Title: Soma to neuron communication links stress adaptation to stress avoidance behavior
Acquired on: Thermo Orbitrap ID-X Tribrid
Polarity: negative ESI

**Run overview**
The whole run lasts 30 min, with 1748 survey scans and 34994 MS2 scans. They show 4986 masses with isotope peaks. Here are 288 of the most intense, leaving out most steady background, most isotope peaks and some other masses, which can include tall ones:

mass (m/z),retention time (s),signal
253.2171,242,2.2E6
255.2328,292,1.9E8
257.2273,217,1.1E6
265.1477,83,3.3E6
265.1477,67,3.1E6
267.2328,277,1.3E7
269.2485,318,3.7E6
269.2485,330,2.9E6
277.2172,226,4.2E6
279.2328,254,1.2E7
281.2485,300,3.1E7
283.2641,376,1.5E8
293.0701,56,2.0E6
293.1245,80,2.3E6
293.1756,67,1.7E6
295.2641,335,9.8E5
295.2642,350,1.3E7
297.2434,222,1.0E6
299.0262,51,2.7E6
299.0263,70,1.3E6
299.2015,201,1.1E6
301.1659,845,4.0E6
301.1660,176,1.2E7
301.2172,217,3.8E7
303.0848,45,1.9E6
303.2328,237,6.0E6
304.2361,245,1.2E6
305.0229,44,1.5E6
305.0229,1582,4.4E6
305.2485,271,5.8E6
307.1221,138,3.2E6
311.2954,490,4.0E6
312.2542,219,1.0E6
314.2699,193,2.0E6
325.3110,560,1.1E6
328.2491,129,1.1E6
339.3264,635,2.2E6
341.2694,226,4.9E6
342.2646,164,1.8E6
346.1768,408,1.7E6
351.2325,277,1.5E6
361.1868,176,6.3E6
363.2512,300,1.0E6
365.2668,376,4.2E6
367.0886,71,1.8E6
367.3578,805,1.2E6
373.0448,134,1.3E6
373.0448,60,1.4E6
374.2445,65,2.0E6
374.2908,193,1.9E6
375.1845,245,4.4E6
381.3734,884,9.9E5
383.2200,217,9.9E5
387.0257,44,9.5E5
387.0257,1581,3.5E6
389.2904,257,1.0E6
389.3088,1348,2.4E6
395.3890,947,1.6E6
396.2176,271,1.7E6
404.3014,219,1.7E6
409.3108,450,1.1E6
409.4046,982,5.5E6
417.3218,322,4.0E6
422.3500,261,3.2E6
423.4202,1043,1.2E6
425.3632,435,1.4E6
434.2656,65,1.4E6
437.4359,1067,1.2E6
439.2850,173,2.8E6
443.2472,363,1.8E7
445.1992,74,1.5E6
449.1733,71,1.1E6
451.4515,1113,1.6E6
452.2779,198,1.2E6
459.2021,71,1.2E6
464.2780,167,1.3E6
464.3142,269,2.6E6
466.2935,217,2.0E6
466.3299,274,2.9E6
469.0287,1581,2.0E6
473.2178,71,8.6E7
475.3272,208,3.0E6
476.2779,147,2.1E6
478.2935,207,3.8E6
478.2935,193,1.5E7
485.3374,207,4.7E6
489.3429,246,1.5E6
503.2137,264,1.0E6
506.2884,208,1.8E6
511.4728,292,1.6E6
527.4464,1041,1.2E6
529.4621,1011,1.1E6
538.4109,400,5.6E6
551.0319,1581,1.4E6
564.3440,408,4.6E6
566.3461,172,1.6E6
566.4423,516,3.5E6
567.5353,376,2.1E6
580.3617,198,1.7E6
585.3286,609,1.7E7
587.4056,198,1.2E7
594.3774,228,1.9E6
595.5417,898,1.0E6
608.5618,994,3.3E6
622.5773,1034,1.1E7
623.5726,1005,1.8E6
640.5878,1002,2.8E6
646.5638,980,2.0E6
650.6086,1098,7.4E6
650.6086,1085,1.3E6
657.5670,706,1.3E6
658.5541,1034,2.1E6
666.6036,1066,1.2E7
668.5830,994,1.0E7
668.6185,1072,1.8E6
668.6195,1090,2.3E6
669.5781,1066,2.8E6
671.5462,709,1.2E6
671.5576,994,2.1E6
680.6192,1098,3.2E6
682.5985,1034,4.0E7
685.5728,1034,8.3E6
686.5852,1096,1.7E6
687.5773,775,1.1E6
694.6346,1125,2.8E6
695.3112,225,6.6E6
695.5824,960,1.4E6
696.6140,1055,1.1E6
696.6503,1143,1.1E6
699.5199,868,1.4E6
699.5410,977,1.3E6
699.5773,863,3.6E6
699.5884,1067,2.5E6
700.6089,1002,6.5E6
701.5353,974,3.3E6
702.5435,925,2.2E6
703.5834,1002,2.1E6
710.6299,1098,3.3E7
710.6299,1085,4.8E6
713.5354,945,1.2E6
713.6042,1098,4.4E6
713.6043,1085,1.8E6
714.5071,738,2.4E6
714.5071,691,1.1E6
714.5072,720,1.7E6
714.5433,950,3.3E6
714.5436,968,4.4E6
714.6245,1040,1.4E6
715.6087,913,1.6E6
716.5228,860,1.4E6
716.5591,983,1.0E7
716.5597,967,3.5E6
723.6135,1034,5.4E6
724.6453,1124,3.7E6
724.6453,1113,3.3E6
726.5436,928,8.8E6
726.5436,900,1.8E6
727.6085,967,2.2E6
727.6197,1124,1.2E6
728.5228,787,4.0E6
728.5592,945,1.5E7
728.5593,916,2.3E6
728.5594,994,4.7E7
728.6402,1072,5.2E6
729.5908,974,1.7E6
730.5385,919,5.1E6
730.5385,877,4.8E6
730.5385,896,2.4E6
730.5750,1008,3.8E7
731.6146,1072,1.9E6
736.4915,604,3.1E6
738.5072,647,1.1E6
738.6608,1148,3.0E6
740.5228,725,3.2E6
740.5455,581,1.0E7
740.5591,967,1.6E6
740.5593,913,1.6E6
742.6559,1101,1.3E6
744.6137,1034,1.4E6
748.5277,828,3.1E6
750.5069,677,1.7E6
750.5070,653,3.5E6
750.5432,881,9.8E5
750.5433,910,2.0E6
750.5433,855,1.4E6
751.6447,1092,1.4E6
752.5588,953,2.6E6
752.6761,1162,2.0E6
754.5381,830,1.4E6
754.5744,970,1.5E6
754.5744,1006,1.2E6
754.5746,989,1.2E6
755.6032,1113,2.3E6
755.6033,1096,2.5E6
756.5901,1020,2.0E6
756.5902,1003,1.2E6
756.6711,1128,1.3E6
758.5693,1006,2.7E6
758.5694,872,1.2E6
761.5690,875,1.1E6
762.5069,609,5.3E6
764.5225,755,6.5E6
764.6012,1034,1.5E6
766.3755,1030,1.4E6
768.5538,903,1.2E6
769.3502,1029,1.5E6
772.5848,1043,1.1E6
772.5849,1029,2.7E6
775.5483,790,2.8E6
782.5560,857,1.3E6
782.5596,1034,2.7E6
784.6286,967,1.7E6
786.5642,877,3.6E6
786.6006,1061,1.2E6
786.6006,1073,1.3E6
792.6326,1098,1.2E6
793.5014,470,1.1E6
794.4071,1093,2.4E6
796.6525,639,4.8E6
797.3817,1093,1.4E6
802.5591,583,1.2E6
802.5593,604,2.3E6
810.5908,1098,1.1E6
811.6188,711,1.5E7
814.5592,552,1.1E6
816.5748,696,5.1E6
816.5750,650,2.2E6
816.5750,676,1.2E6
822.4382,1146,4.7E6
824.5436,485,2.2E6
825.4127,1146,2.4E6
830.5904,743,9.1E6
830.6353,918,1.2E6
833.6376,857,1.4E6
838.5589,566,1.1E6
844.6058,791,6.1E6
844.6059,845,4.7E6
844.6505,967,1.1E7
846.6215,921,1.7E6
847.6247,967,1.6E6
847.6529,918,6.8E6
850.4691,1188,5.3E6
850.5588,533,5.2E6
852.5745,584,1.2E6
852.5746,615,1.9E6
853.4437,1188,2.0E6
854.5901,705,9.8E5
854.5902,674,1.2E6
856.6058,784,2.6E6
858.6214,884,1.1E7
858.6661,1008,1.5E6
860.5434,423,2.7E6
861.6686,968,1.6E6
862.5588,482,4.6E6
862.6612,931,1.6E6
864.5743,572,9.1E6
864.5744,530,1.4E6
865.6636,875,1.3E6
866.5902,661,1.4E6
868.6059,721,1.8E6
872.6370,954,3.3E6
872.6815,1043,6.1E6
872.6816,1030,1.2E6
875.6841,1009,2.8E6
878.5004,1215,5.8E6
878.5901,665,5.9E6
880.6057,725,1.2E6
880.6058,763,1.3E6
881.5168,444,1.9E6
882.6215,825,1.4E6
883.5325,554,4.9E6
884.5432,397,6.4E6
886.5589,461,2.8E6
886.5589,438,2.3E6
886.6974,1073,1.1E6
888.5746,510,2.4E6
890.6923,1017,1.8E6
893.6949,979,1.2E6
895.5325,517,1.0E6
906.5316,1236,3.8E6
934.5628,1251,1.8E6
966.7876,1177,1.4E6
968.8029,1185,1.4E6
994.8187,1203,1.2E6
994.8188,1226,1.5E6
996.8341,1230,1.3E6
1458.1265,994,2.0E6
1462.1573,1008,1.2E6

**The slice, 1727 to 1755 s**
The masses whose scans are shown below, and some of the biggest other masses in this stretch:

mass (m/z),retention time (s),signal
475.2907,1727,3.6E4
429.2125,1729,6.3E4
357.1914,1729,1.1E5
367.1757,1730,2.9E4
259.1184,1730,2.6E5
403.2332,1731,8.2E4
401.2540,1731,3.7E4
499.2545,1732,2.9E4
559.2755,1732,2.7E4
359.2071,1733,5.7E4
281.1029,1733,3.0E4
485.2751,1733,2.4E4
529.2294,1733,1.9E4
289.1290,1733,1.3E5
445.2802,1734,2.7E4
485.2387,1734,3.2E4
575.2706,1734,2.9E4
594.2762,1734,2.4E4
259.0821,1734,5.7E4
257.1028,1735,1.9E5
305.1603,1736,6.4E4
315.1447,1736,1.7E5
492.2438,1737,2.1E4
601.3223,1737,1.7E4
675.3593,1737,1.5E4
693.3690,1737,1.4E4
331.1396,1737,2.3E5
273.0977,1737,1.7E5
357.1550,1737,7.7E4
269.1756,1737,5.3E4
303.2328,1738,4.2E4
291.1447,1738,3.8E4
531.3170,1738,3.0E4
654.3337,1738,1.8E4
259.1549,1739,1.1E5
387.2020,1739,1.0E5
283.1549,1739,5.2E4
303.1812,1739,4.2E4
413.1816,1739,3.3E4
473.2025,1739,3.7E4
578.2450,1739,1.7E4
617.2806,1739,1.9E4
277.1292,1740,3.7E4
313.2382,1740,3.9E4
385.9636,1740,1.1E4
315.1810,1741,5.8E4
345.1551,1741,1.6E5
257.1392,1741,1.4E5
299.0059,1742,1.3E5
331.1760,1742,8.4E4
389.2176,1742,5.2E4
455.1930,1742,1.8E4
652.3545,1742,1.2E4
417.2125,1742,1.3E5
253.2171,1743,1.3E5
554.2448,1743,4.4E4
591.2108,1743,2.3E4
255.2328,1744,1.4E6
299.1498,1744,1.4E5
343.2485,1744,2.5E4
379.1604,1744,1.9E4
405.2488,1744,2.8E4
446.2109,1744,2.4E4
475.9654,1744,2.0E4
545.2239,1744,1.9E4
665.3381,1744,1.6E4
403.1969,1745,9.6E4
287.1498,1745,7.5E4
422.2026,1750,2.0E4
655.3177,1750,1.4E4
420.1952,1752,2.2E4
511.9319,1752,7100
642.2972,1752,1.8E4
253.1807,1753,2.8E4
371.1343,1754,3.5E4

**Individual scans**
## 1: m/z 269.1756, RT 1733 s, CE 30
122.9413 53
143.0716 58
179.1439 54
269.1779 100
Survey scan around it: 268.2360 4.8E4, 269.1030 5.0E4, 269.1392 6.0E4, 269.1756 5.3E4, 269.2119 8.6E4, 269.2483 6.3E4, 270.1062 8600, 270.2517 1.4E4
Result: Assigned ions: 179.1439 C12H19O-, 143.0716 C7H11O3-. Ion formula C15H25O4-; adduct and structure open.

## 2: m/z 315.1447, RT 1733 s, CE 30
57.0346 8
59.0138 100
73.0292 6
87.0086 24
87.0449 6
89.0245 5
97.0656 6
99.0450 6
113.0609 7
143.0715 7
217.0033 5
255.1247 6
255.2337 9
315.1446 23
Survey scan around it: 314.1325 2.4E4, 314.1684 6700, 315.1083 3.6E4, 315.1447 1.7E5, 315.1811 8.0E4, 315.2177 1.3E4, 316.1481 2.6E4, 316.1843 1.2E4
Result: Peaks explained: 113.0609 C6H9O2-, 87.0086 C3H3O3-, 59.0138 C2H3O2-, 57.0346 C3H5O-. Tentative composition C15H23O7-.

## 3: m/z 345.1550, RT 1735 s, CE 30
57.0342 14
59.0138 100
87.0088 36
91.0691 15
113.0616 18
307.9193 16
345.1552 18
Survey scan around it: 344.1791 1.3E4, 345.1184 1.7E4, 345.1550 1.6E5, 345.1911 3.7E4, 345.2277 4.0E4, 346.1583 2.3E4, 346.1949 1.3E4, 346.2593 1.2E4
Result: Ion formula C16H25O8-; adduct and structure open.

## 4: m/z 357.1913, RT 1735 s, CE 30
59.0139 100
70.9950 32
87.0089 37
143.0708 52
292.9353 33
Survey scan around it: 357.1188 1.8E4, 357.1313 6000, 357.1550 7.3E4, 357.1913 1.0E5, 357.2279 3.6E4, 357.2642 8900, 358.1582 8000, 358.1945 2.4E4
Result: Peaks explained: 143.0708 C7H11O3-, 87.0089 C3H3O3-, 59.0139 C2H3O2-. Ion formula C18H29O7-; adduct and structure open.

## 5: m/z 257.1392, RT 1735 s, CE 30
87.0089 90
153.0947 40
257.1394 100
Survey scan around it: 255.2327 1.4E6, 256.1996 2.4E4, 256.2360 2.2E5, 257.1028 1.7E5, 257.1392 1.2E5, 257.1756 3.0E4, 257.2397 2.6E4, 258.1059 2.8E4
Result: Ion formula C13H21O5-; adduct and structure open.

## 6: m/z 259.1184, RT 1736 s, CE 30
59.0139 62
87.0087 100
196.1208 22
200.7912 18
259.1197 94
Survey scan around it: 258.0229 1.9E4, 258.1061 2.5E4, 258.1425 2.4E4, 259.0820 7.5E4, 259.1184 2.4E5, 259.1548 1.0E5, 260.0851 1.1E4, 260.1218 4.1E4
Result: Peaks explained: 87.0087 C3H3O3-, 59.0139 C2H3O2-. Ion formula C12H19O6-; adduct and structure open.

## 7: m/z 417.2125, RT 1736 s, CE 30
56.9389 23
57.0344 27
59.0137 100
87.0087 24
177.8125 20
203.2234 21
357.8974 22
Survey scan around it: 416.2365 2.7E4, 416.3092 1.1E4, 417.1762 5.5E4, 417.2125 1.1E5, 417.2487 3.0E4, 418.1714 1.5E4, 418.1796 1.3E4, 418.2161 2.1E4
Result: Assigned ions: 87.0087 C3H3O3-, 59.0137 C2H3O2-, 57.0344 C3H5O-. Ion formula C20H33O9-; adduct and structure open.

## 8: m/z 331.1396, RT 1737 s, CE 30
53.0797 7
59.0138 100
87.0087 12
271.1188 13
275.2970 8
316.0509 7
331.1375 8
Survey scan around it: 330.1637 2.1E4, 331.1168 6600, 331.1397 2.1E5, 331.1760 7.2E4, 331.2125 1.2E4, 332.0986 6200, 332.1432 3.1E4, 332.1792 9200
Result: Fragment formulas: 271.1188 C13H19O6-, 87.0087 C3H3O3-, 59.0138 C2H3O2-. Ion formula C15H23O8-; adduct and structure open.

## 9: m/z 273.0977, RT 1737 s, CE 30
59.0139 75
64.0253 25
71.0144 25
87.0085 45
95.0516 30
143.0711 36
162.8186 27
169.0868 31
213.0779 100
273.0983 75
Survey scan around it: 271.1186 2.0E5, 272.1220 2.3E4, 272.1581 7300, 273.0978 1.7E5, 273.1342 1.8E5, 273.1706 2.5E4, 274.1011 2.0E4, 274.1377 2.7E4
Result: Fragment formulas: 169.0868 C9H13O3-, 143.0711 C7H11O3-, 87.0085 C3H3O3-, 59.0139 C2H3O2-. Ion formula C12H17O7-; adduct and structure open. The spectrum may be mixed.

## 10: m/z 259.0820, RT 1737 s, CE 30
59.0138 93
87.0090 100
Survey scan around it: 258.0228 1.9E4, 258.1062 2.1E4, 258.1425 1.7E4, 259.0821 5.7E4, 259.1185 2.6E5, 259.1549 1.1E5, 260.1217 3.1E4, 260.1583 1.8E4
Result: Assigned product ions: 87.0090 C3H3O3-, 59.0138 C2H3O2-. Ion formula C11H15O7-; adduct and structure open.

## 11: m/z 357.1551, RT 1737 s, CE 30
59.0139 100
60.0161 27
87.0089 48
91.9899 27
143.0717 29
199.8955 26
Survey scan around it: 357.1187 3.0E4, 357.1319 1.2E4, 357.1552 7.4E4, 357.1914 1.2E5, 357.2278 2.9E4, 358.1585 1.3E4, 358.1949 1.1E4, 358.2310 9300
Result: Fragment formulas: 143.0717 C7H11O3-, 87.0089 C3H3O3-, 59.0139 C2H3O2-. Ion formula C17H25O8-; adduct and structure open.

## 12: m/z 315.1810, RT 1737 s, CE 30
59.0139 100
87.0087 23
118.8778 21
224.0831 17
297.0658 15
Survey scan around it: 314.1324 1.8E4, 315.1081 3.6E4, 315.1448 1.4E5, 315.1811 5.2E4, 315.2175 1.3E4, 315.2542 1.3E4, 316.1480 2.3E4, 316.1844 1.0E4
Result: Fragment formulas: 87.0087 C3H3O3-, 59.0139 C2H3O2-. Ion formula C16H27O6-; adduct and structure open.

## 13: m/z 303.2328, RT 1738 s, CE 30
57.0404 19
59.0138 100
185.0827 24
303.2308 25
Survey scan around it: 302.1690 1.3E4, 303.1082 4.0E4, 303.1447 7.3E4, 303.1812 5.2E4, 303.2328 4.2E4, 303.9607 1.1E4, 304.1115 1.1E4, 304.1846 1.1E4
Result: Tentative composition C20H31O2-. A better scan would help confirm this. The spectrum may be mixed.

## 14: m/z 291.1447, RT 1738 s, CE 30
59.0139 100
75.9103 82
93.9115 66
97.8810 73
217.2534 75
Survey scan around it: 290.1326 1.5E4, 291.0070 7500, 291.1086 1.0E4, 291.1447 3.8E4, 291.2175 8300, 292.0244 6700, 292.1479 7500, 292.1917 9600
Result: Ion formula C13H23O7-; adduct and structure open. This ion alone may not settle the call. Some main peaks are unassigned, so the spectrum may be mixed.

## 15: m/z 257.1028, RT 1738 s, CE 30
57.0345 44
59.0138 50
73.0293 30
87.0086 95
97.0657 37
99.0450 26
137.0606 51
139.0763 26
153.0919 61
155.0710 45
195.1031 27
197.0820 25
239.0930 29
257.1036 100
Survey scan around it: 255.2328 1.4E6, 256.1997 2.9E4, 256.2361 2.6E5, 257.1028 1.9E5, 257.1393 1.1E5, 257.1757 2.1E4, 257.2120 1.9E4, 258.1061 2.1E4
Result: Peaks explained: 153.0919 C9H13O2-, 137.0606 C8H9O2-, 87.0086 C3H3O3-. Ion formula C12H17O6-; adduct and structure open.

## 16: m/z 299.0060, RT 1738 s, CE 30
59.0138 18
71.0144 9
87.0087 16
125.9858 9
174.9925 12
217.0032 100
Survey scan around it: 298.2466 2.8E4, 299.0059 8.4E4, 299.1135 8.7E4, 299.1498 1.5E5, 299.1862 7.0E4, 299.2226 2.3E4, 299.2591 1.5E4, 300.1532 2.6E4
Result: No confident match or formula. The spectrum may be mixed.

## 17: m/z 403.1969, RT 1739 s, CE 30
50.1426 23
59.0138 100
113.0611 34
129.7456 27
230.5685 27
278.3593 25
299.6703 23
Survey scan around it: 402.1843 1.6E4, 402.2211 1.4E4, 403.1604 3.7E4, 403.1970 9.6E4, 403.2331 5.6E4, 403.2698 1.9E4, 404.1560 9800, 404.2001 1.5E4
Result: Fragment formulas: 113.0611 C6H9O2-, 59.0138 C2H3O2-. Tentative composition C19H31O9-. The spectrum may be mixed.

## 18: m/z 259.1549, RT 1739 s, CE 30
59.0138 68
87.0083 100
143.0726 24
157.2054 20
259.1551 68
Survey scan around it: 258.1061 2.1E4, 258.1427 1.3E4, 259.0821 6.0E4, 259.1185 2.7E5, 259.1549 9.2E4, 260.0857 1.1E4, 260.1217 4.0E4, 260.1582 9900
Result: Fragment formulas: 87.0083 C3H3O3-, 59.0138 C2H3O2-. Ion formula C13H23O5-; adduct and structure open.

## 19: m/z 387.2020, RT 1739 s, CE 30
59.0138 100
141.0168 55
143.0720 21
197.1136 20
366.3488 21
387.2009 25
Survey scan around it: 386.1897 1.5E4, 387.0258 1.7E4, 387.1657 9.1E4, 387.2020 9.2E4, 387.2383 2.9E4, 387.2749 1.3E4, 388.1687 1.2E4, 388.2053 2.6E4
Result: Peaks explained: 143.0720 C7H11O3-, 59.0138 C2H3O2-. Tentative composition C19H31O8-. The spectrum may be mixed.

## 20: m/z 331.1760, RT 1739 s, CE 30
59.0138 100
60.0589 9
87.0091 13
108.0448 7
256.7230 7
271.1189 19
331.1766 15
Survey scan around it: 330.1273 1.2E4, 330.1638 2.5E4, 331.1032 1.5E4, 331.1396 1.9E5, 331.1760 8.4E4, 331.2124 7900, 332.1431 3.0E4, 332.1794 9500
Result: Assigned ions: 271.1189 C13H19O6-, 59.0138 C2H3O2-. Ion formula C16H27O7-; adduct and structure open.

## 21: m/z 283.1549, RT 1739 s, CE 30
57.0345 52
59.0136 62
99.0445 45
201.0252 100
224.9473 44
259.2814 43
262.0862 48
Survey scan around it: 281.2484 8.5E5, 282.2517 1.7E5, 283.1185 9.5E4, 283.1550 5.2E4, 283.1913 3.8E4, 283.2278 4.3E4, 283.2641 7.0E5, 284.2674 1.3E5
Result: Tentative composition C15H23O5-. A better scan would help confirm this. The spectrum may be mixed.

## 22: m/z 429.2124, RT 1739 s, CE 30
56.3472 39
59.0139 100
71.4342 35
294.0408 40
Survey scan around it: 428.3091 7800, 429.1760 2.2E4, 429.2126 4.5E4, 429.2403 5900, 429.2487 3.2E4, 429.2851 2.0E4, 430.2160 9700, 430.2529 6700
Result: Tentative composition C21H33O9-. A better scan would help confirm this. Some main peaks are unassigned, so the spectrum may be mixed. The spectrum may be mixed.

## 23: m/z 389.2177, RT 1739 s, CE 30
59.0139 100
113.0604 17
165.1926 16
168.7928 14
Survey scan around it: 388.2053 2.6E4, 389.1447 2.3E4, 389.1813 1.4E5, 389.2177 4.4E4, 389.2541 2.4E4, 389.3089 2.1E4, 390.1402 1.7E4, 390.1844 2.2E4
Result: Fragments: 113.0604 C6H9O2-, 59.0139 C2H3O2-. Ion formula C19H33O8-; adduct and structure open.

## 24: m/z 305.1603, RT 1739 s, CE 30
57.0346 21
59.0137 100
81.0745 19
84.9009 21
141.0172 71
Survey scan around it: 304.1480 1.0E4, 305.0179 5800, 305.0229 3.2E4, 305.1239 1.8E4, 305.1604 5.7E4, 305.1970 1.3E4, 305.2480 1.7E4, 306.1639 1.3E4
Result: Ion formula C14H25O7-; adduct and structure open. This ion alone may not settle the call.

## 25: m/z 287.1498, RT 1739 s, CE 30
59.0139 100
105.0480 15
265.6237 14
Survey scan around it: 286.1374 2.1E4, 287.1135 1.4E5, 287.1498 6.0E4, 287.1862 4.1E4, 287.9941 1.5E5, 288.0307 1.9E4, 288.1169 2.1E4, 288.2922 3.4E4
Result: Ion C14H23O6-, likely [M-H]- of C14H24O6; structure open. A better scan would help confirm this. The spectrum may be mixed.

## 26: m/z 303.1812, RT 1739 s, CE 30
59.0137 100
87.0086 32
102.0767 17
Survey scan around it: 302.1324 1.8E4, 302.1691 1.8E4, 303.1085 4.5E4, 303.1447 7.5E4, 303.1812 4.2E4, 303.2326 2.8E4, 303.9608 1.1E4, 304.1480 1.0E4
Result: Assigned product ions: 87.0086 C3H3O3-, 59.0137 C2H3O2-. Tentative composition C15H27O6-. The spectrum may be mixed.

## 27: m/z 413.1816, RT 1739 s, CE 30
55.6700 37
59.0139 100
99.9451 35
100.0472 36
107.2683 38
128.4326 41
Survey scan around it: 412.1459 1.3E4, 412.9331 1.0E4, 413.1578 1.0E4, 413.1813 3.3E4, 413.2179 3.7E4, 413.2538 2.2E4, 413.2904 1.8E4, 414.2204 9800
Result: Tentative composition C20H29O9-. This ion alone may not settle the call. Some main peaks are unassigned, so the spectrum may be mixed. The spectrum may be mixed.

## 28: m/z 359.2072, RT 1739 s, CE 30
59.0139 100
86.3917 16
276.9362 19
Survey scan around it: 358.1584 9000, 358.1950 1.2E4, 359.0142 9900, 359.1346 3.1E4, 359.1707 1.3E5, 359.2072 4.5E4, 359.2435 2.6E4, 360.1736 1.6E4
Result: Ion formula C18H31O7-; adduct and structure open. A better scan would help confirm this. The spectrum may be mixed.

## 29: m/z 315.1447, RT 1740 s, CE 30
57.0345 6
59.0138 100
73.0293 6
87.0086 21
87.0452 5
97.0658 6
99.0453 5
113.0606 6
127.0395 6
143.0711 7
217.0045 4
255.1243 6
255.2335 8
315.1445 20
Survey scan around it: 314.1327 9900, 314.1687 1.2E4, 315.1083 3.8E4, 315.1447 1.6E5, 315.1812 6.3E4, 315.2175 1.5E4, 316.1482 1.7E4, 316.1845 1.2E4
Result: Fragments: 87.0086 C3H3O3-, 59.0138 C2H3O2-. Tentative composition C15H23O7-.

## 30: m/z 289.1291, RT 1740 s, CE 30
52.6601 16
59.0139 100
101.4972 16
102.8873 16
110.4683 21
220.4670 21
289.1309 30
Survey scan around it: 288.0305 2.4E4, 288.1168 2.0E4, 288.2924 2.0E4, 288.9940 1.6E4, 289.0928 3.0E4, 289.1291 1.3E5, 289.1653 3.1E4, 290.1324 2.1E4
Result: Ion formula C13H21O7-; adduct and structure open. A better scan would help confirm this.

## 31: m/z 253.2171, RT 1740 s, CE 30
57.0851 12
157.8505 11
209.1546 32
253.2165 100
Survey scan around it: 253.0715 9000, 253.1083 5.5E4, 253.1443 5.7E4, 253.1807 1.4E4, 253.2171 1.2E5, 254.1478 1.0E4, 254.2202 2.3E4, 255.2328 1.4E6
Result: Ion C16H29O2-, likely [M-H]- of C16H30O2; structure open. The spectrum may be mixed.

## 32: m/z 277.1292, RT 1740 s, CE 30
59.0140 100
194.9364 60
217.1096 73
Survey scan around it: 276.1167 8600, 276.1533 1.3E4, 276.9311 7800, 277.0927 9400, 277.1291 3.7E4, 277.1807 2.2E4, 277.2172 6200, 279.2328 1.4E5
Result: Ion formula C12H21O7-; adduct and structure open. A better scan would help confirm this. The spectrum may be mixed.

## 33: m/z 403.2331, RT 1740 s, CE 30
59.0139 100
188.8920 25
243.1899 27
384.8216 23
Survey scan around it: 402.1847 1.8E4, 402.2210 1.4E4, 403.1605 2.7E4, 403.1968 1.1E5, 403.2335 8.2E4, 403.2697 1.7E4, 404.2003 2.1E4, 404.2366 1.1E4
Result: Ion formula C20H35O8-; adduct and structure open.

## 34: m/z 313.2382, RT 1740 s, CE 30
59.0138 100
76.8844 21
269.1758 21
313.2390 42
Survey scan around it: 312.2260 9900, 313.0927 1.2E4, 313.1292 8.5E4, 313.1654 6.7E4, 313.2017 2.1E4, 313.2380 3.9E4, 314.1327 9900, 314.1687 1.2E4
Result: Peaks explained: 269.1758 C15H25O4-, 59.0138 C2H3O2-. Ion formula C18H33O4-; adduct and structure open.

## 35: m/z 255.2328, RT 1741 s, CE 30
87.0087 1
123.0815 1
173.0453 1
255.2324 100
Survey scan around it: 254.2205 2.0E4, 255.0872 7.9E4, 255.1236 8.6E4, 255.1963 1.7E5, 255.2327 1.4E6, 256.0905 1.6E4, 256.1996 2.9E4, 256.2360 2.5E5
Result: Tentative composition C16H31O2-. A better scan would help confirm this.

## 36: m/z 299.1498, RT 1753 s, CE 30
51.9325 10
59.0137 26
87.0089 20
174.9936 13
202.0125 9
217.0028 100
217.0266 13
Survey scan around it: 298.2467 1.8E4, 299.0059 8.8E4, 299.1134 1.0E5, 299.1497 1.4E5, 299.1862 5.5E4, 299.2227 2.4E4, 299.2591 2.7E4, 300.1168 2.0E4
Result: Tentative composition C15H23O6-. This ion alone may not settle the call. Some main peaks are unassigned, so the spectrum may be mixed. The spectrum may be mixed.

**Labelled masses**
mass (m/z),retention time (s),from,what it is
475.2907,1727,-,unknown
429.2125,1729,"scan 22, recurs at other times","tentatively C21H33O9- (the spectrum may be mixed) (perhaps background, or a peak's tail)"
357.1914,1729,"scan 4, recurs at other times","C18H29O7- (perhaps background, or a peak's tail)"
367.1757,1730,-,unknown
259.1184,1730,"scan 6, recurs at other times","C12H19O6- (perhaps background, or a peak's tail)"
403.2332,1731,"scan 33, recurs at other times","C20H35O8- (perhaps background, or a peak's tail)"
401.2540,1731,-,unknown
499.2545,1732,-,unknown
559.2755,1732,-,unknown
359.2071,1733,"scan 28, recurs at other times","probably C18H31O7- (the spectrum may be mixed) (perhaps background, or a peak's tail)"
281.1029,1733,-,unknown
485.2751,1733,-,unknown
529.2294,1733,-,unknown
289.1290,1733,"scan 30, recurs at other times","probably C13H21O7- (perhaps background, or a peak's tail)"
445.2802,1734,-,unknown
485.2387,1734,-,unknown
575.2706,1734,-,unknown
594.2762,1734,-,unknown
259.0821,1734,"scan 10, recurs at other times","C11H15O7- (perhaps background, or a peak's tail)"
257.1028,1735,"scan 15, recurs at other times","C12H17O6- (perhaps background, or a peak's tail)"
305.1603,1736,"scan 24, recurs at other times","probably C14H25O7- (perhaps background, or a peak's tail)"
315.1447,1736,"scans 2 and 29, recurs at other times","tentatively C15H23O7- (perhaps background, or a peak's tail)"
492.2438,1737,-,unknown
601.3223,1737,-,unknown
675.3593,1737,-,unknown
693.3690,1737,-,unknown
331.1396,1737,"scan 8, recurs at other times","C15H23O8- (perhaps background, or a peak's tail)"
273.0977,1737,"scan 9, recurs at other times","C12H17O7- (the spectrum may be mixed) (perhaps background, or a peak's tail)"
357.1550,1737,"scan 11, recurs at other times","C17H25O8- (perhaps background, or a peak's tail)"
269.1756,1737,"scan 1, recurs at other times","C15H25O4- (perhaps background, or a peak's tail)"
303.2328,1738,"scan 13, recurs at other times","tentatively C20H31O2- (the spectrum may be mixed) (perhaps background, or a peak's tail)"
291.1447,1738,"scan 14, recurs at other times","probably C13H23O7- (the spectrum may be mixed) (perhaps background, or a peak's tail)"
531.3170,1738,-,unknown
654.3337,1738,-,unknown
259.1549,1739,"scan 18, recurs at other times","C13H23O5- (perhaps background, or a peak's tail)"
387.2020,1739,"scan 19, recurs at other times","tentatively C19H31O8- (the spectrum may be mixed) (perhaps background, or a peak's tail)"
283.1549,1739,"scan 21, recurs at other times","tentatively C15H23O5- (the spectrum may be mixed) (perhaps background, or a peak's tail)"
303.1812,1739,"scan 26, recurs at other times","tentatively C15H27O6- (the spectrum may be mixed) (perhaps background, or a peak's tail)"
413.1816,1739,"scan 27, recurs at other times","tentatively C20H29O9- (the spectrum may be mixed) (perhaps background, or a peak's tail)"
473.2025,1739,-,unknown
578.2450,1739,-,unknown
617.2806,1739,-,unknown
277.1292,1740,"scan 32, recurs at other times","probably C12H21O7- (the spectrum may be mixed) (perhaps background, or a peak's tail)"
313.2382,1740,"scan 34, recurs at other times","C18H33O4- (perhaps background, or a peak's tail)"
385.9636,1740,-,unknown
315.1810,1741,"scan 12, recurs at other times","C16H27O6- (perhaps background, or a peak's tail)"
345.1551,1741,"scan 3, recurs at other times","C16H25O8- (perhaps background, or a peak's tail)"
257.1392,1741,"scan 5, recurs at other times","C13H21O5- (perhaps background, or a peak's tail)"
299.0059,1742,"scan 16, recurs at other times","unknown (perhaps background, or a peak's tail)"
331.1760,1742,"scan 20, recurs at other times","C16H27O7- (perhaps background, or a peak's tail)"
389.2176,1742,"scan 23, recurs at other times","C19H33O8- (perhaps background, or a peak's tail)"
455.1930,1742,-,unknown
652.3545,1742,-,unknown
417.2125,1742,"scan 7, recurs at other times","C20H33O9- (perhaps background, or a peak's tail)"
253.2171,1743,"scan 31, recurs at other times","probably C16H30O2 [M-H]- (the spectrum may be mixed) (perhaps background, or a peak's tail)"
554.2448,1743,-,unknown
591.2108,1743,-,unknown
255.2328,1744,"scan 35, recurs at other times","tentatively C16H31O2- (perhaps background, or a peak's tail)"
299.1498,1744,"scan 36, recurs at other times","tentatively C15H23O6- (the spectrum may be mixed) (perhaps background, or a peak's tail)"
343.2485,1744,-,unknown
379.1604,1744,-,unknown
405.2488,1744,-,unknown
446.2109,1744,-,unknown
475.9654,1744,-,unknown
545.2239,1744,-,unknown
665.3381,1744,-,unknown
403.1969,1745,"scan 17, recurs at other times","tentatively C19H31O9- (the spectrum may be mixed) (perhaps background, or a peak's tail)"
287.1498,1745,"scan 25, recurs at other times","probably C14H24O6 [M-H]- (the spectrum may be mixed) (perhaps background, or a peak's tail)"
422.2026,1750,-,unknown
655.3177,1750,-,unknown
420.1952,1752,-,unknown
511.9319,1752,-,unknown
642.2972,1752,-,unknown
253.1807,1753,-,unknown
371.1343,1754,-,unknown